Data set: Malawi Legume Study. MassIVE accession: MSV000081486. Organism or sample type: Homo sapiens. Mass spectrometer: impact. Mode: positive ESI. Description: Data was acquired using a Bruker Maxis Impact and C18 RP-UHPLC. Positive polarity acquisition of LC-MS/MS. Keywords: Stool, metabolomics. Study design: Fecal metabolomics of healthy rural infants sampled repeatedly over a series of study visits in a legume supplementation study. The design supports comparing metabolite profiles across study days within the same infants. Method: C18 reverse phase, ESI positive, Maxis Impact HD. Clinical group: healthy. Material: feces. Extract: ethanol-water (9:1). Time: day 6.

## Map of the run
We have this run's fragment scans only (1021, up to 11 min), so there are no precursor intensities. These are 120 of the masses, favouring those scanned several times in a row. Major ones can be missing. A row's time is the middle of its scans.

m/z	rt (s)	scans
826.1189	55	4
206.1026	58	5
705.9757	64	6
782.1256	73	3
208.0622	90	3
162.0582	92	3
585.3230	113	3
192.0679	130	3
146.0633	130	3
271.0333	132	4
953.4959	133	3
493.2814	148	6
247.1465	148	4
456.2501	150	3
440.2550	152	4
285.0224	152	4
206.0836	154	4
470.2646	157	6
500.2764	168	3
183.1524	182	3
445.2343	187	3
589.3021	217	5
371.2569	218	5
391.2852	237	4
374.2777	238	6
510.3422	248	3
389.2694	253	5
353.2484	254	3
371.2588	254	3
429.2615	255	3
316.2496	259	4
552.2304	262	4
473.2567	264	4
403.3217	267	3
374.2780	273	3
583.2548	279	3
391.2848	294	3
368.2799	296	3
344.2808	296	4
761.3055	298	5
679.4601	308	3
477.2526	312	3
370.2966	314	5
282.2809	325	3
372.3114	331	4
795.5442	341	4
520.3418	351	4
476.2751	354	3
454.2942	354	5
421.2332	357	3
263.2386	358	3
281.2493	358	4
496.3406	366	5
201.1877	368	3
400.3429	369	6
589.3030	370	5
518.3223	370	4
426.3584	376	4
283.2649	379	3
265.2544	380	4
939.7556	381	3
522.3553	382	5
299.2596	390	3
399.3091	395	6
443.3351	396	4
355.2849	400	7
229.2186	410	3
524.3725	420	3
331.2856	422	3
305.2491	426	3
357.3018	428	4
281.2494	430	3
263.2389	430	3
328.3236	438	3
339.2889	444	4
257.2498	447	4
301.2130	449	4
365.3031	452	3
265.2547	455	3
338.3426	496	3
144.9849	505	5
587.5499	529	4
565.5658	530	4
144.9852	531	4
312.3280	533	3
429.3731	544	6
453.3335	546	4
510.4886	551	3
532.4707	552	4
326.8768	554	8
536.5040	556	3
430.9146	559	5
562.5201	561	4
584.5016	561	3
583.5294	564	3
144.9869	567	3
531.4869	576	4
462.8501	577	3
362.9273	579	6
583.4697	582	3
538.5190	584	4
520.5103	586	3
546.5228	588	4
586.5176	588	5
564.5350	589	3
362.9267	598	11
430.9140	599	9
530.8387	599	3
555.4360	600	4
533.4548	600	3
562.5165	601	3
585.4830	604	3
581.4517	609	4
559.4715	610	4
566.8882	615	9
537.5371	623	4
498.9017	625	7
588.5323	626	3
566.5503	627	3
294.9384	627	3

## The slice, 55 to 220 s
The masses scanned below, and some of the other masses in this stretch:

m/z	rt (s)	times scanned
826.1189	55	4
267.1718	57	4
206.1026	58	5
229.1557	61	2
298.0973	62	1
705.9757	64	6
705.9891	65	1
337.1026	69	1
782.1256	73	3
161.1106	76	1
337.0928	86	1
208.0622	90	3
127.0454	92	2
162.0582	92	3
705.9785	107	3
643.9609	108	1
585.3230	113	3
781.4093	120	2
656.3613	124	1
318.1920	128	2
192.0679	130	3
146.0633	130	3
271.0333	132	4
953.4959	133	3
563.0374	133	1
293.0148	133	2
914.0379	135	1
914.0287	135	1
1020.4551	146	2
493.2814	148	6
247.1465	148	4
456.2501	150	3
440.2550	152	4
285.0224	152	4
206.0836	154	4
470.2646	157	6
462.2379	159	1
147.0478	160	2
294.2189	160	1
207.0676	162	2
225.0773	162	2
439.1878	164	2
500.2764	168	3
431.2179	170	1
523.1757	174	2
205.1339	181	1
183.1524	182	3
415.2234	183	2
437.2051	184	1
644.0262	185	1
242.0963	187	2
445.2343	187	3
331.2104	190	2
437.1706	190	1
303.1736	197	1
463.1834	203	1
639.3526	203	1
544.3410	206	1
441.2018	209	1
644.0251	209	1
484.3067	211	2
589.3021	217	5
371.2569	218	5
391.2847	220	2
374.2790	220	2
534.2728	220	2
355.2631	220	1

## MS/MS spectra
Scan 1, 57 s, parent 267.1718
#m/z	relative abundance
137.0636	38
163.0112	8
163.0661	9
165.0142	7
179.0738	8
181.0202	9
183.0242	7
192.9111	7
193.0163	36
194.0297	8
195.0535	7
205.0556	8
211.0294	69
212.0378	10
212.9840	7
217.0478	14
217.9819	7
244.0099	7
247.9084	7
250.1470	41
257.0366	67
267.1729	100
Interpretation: Tentative composition C14H23N2O3+. This scan alone may not settle the call. Much of the strong signal is not assigned to this ion.

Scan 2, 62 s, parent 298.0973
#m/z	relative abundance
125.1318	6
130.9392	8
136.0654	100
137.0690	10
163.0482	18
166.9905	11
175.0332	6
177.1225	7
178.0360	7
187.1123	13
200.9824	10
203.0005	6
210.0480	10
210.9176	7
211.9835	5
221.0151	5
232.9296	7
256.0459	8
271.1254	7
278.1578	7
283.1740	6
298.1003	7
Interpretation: [M+H]+ of C11H15N5O3S; a weak lead is 5'-methylthioadenosine, CSCC1OC(n2cnc3c(N)ncnc32)C(O)C1O or something close to it.
Chance of each structure for C11H15N5O3S [M+H]+: 5'-methylthioadenosine, CSCC1OC(n2cnc3c(N)ncnc32)C(O)C1O, p=14%; CSC1C(O)C(CO)OC1n1cnc2c(N)ncnc21, p=5%; not listed, p=81%
Peak formulas, by exact mass: 175.0332 = C9H7N2S+ (loss of C2H9N3O3); 178.0360 = C6H4N5O2+ (loss of C5H12OS); 298.1003 = precursor

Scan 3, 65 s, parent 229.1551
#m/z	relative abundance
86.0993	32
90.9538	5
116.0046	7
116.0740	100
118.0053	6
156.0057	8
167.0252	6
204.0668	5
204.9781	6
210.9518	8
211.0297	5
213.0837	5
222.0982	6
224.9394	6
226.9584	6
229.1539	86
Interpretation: Ion formula C11H21N2O3+; adduct and structure open. This scan alone may not settle the call. Much of the strong signal is not assigned to this ion.

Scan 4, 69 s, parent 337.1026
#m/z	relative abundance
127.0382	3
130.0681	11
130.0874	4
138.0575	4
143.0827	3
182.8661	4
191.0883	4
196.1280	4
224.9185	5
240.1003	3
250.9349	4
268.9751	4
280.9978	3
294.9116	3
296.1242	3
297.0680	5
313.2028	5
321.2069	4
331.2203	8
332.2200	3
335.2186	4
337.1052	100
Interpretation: Tentative composition C18H18NaO5+. This ion alone may not settle the call.

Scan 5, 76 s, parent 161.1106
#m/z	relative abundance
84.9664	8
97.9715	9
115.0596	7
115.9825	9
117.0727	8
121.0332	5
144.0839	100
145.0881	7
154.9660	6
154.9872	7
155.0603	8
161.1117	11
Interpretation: Tentative composition C7H17N2S+. This scan alone may not settle the call.
Peak formulas, by exact mass: 117.0727 = C6H13S+ (loss of CH4N2); 144.0839 = C7H14NS+ (loss of NH3); 161.1117 = precursor

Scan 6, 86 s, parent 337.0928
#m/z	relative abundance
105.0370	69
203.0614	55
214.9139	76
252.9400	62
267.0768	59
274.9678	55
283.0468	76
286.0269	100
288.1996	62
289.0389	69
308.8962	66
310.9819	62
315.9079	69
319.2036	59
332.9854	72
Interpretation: Tentative composition C16H18ClN2O4+. This scan alone may not settle the call.

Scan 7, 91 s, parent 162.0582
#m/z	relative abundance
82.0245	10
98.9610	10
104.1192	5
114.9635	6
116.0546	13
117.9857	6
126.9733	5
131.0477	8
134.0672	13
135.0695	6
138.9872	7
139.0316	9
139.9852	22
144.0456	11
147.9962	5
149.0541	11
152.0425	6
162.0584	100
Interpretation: Tentative composition C6H12NO2S+. This scan alone may not settle the call.

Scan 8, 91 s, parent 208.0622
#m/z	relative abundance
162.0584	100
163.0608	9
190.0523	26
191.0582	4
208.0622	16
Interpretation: Tentative composition C10H10NO4+. This scan alone may not settle the call.

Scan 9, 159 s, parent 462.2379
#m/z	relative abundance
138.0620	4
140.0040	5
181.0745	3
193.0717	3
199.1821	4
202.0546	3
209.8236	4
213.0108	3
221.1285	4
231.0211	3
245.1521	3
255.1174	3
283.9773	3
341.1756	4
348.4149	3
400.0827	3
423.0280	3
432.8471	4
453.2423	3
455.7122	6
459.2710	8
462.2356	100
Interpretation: Tentative composition C25H33N3NaO4+. This ion alone may not settle the call.

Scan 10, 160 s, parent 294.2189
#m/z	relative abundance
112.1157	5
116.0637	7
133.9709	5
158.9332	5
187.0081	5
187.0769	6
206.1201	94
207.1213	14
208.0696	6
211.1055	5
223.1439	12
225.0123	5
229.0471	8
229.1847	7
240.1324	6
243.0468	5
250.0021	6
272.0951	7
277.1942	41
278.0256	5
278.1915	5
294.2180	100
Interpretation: Tentative composition C16H28N3O2+. This scan alone may not settle the call.

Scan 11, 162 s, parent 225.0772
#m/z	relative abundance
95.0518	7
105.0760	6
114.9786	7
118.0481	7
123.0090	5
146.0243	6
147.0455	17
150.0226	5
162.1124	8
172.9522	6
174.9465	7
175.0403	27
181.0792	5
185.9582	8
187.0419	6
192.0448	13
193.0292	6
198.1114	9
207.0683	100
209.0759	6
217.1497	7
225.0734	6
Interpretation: Likely formula C11H12O5 ([M+H]+, ion C11H13O5+).

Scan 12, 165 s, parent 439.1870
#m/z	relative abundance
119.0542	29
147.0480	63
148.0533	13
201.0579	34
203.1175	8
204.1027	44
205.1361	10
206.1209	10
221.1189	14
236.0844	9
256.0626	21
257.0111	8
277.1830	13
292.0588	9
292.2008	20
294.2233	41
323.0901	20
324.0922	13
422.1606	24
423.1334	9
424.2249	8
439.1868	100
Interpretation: Tentative composition C24H27N2O6+. This scan alone may not settle the call.

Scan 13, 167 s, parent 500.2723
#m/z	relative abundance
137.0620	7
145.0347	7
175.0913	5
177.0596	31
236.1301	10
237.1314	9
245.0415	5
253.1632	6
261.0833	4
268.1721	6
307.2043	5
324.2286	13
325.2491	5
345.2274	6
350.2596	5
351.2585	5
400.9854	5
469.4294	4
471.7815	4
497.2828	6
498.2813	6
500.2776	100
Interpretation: Ion formula C27H38N3O6+; adduct and structure open. This scan alone may not settle the call.

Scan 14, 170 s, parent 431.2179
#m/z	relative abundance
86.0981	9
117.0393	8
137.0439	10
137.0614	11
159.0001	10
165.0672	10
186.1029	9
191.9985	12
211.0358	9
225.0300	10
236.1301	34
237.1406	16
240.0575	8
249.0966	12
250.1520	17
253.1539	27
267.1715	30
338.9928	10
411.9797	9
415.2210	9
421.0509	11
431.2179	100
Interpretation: Tentative composition C23H31N2O6+. This scan alone may not settle the call.

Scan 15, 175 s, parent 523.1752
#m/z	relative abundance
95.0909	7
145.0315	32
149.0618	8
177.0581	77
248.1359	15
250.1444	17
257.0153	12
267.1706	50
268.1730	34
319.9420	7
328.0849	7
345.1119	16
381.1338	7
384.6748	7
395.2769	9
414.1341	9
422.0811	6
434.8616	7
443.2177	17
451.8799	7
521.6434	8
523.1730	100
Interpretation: Likely formula C24H30N2O9S ([M+H]+, ion C24H31N2O9S+). This scan alone may not settle the call.
Chance of each structure for C24H30N2O9S [M+H]+: COc1cc(CCC(=O)NCCCCNC(=O)C=Cc2ccc(OS(=O)(=O)O)c(OC)c2)ccc1O (in silico), p=17%; not listed, p=83%
Peak formulas, by exact mass: 145.0315 = C6H9O2S+; 177.0581 = C7H13O3S+; 250.1444 = C14H20NO3+; 267.1706 = C14H23N2O3+; 268.1730 = C15H26NOS+; 328.0849 = C14H18NO6S+ (loss of C10H13NO3); 443.2177 = C24H31N2O6+ (loss of SO3); 523.1730 = precursor

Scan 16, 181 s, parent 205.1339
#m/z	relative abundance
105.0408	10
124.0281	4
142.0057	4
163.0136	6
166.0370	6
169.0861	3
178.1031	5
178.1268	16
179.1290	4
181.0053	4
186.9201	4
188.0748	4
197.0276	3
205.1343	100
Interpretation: Tentative composition C12H17N2O+. This scan alone may not settle the call.

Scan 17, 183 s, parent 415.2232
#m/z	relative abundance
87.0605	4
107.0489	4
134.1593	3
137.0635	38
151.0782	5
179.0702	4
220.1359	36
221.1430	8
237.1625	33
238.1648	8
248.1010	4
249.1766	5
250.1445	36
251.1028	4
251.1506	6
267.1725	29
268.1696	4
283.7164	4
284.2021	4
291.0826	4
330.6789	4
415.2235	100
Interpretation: Likely formula C23H30N2O5 ([M+H]+, ion C23H31N2O5+).

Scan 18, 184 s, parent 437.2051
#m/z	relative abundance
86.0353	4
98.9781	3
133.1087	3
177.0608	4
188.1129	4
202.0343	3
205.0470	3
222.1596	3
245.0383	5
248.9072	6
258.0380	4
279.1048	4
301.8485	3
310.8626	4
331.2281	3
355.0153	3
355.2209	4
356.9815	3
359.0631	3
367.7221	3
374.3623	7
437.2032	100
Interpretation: Comes out with scan 17, and the two masses fit one molecule, C23H30N2O5, as [M+H]+ there and [M+Na]+ here. That would make the ion C23H30N2NaO5+.

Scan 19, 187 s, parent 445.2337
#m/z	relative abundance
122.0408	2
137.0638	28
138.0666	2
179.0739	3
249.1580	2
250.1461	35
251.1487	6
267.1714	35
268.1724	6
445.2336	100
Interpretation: [M+H]+ of C24H32N2O6; best candidate, uncertain: JBIR-94, COc1cc(CCC(=O)NCCCCNC(=O)CCc2ccc(O)c(OC)c2)ccc1O. Class: Phenols.
Chance of each structure for C24H32N2O6 [M+H]+: JBIR-94, COc1cc(CCC(=O)NCCCCNC(=O)CCc2ccc(O)c(OC)c2)ccc1O, p=67%; not listed, p=33%
Peak formulas, by exact mass: 267.1714 = C14H23N2O3+ (loss of C10H10O3); 445.2336 = precursor

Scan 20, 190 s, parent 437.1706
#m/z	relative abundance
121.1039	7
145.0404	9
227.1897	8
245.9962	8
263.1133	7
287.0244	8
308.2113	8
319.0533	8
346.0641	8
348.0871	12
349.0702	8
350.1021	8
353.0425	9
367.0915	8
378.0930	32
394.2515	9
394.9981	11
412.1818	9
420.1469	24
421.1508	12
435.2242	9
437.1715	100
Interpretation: Tentative composition C24H25N2O6+. This scan alone may not settle the call.

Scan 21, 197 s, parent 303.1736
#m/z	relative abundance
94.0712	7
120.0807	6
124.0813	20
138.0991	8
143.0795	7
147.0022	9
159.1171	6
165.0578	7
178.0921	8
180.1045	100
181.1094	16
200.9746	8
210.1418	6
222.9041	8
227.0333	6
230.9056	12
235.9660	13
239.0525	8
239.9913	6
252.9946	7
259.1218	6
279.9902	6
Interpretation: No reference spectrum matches. No formula scored well.

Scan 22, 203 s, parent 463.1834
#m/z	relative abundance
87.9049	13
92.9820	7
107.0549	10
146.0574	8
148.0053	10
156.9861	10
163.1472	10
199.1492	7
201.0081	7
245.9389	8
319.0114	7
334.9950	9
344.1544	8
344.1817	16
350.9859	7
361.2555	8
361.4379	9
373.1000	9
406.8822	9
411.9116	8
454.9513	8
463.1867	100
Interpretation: Tentative composition C24H28N2NaO6+. This scan alone may not settle the call.

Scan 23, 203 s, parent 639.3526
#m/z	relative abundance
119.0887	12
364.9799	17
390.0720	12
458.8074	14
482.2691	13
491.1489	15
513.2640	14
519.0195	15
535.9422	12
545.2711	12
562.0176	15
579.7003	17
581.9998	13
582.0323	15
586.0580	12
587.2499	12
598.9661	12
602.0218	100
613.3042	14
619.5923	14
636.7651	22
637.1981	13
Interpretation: Tentative composition C35H52NaO9+. This ion alone may not settle the call. Much of the strong signal is not assigned to this ion.

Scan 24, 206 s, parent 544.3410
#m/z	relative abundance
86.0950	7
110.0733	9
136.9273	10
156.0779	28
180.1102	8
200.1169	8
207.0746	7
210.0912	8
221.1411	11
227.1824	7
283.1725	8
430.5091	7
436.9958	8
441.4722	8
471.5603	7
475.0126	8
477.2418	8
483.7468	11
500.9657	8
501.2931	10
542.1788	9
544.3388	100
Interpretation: Tentative composition C30H46N3O6+. This scan alone may not settle the call.

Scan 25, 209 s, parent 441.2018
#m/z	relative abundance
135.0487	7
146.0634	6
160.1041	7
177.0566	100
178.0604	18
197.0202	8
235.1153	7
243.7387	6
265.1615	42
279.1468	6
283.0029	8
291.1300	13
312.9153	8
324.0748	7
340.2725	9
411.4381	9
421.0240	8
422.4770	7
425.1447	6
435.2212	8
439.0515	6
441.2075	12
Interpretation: Likely formula C24H28N2O6 ([M+H]+, ion C24H29N2O6+).
Chance of each structure for C24H28N2O6 [M+H]+: Diferuloyl putrescine, COc1cc(C=CC(=O)NCCCCNC(=O)C=Cc2ccc(O)c(OC)c2)ccc1O, p=16%; not listed, p=84%
Peak formulas, by exact mass: 197.0202 = C7H5N2O5+; 441.2075 = precursor

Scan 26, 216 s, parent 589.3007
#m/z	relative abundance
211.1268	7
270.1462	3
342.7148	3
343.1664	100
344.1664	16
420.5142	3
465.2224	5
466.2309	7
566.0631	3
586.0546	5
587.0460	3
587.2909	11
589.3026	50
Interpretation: [M+H]+ of C33H40N4O6; best candidate, uncertain: C=CC1=C(C)C(CC2=NC(=Cc3[nH]c(CC4NC(=O)C(C)=C4CC)c(C)c3CCC(=O)O)C(CCC(=O)O)=C2C)NC1=O. This scan alone may not settle the call.
Chance of each structure for C33H40N4O6 [M+H]+: C=CC1=C(C)C(CC2=NC(=Cc3[nH]c(CC4NC(=O)C(C)=C4CC)c(C)c3CCC(=O)O)C(CCC(=O)O)=C2C)NC1=O, p=54%; not listed, p=46%
Peak formulas, by exact mass: 343.1664 = C19H23N2O4+; 344.1664 = C23H22NO2+; 466.2309 = C26H32N3O5+ (loss of C7H9NO); 589.3026 = precursor

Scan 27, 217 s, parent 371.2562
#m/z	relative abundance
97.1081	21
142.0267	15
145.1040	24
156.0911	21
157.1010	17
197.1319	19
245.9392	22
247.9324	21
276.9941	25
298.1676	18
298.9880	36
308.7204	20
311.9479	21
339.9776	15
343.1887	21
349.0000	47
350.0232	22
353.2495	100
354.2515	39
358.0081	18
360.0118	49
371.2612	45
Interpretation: Ion formula C24H35O3+; adduct and structure open. This scan alone may not settle the call. Much of the strong signal is not assigned to this ion.

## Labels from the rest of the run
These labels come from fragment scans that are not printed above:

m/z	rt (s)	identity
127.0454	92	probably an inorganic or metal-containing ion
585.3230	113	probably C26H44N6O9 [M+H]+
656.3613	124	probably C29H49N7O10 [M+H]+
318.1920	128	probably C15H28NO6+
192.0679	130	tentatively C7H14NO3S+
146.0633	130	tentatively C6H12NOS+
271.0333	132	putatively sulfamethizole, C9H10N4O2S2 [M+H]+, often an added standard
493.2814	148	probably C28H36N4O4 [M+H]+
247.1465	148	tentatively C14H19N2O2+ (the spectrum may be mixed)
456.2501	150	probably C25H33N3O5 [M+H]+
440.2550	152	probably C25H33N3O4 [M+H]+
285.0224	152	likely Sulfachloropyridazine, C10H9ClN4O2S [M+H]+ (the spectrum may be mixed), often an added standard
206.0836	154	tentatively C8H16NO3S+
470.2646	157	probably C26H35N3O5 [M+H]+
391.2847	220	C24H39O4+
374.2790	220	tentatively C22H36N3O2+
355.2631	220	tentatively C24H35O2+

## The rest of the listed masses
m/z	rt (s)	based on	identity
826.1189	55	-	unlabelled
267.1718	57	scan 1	tentatively C14H23N2O3+ (the spectrum may be mixed)
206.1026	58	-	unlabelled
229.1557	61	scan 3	probably C11H21N2O3+ (the spectrum may be mixed)
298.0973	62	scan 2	tentatively 5'-methylthioadenosine or an isomer, C11H15N5O3S [M+H]+
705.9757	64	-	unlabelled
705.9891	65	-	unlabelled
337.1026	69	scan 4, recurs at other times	tentatively C18H18NaO5+ (perhaps background, or a peak's tail)
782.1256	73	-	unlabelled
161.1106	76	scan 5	tentatively C7H17N2S+
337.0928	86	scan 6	tentatively C16H18ClN2O4+
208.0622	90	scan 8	tentatively C10H10NO4+
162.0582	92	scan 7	tentatively C6H12NO2S+
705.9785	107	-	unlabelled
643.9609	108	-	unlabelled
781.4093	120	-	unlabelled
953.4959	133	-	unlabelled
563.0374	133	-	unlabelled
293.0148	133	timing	probably [M+Na]+ of the molecule that gives 271.0333 (putatively sulfamethizole), often an added standard
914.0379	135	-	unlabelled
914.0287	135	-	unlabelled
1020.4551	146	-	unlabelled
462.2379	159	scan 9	tentatively C25H33N3NaO4+
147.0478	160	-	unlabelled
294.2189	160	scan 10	tentatively C16H28N3O2+
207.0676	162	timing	probably [M+H-H2O]+ of the molecule that gives 225.0773 (C11H12O5)
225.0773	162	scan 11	probably C11H12O5 [M+H]+
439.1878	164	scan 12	tentatively C24H27N2O6+
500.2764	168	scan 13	probably C27H38N3O6+
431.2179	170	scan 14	tentatively C23H31N2O6+
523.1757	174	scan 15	probably C24H30N2O9S [M+H]+
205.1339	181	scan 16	tentatively C12H17N2O+
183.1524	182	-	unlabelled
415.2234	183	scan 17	probably C23H30N2O5 [M+H]+
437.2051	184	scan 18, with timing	probably [M+Na]+ of the molecule that gives 415.2234 (C23H30N2O5)
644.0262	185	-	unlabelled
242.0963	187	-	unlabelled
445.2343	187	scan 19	tentatively JBIR-94, C24H32N2O6 [M+H]+
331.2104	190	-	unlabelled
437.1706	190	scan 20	tentatively C24H25N2O6+
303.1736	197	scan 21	unlabelled
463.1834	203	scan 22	tentatively C24H28N2NaO6+
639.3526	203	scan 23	tentatively C35H52NaO9+ (the spectrum may be mixed)
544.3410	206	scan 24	tentatively C30H46N3O6+
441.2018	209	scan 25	probably C24H28N2O6 [M+H]+
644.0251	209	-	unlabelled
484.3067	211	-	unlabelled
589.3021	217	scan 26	tentatively C=CC1=C(C)C(CC2=NC(=Cc3[nH]c(CC4NC(=O)C(C)=C4CC)c(C)c3CCC(=O)O)C(CCC(=O)O)=C2C)NC1=O, C33H40N4O6 [M+H]+
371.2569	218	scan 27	probably C24H35O3+ (the spectrum may be mixed)
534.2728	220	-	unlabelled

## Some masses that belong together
- At 132 s, 2 masses probably come from one molecule, putatively sulfamethizole (C9H10N4O2S2), often an added standard: 271.0333 [M+H]+ and 293.0148 [M+Na]+.
- At 162 s, 2 masses probably come from one molecule, C11H12O5: 225.0773 [M+H]+ and 207.0676 [M+H-H2O]+.
- At 183 s, 2 masses probably come from one molecule, C23H30N2O5: 415.2234 [M+H]+ and 437.2051 [M+Na]+.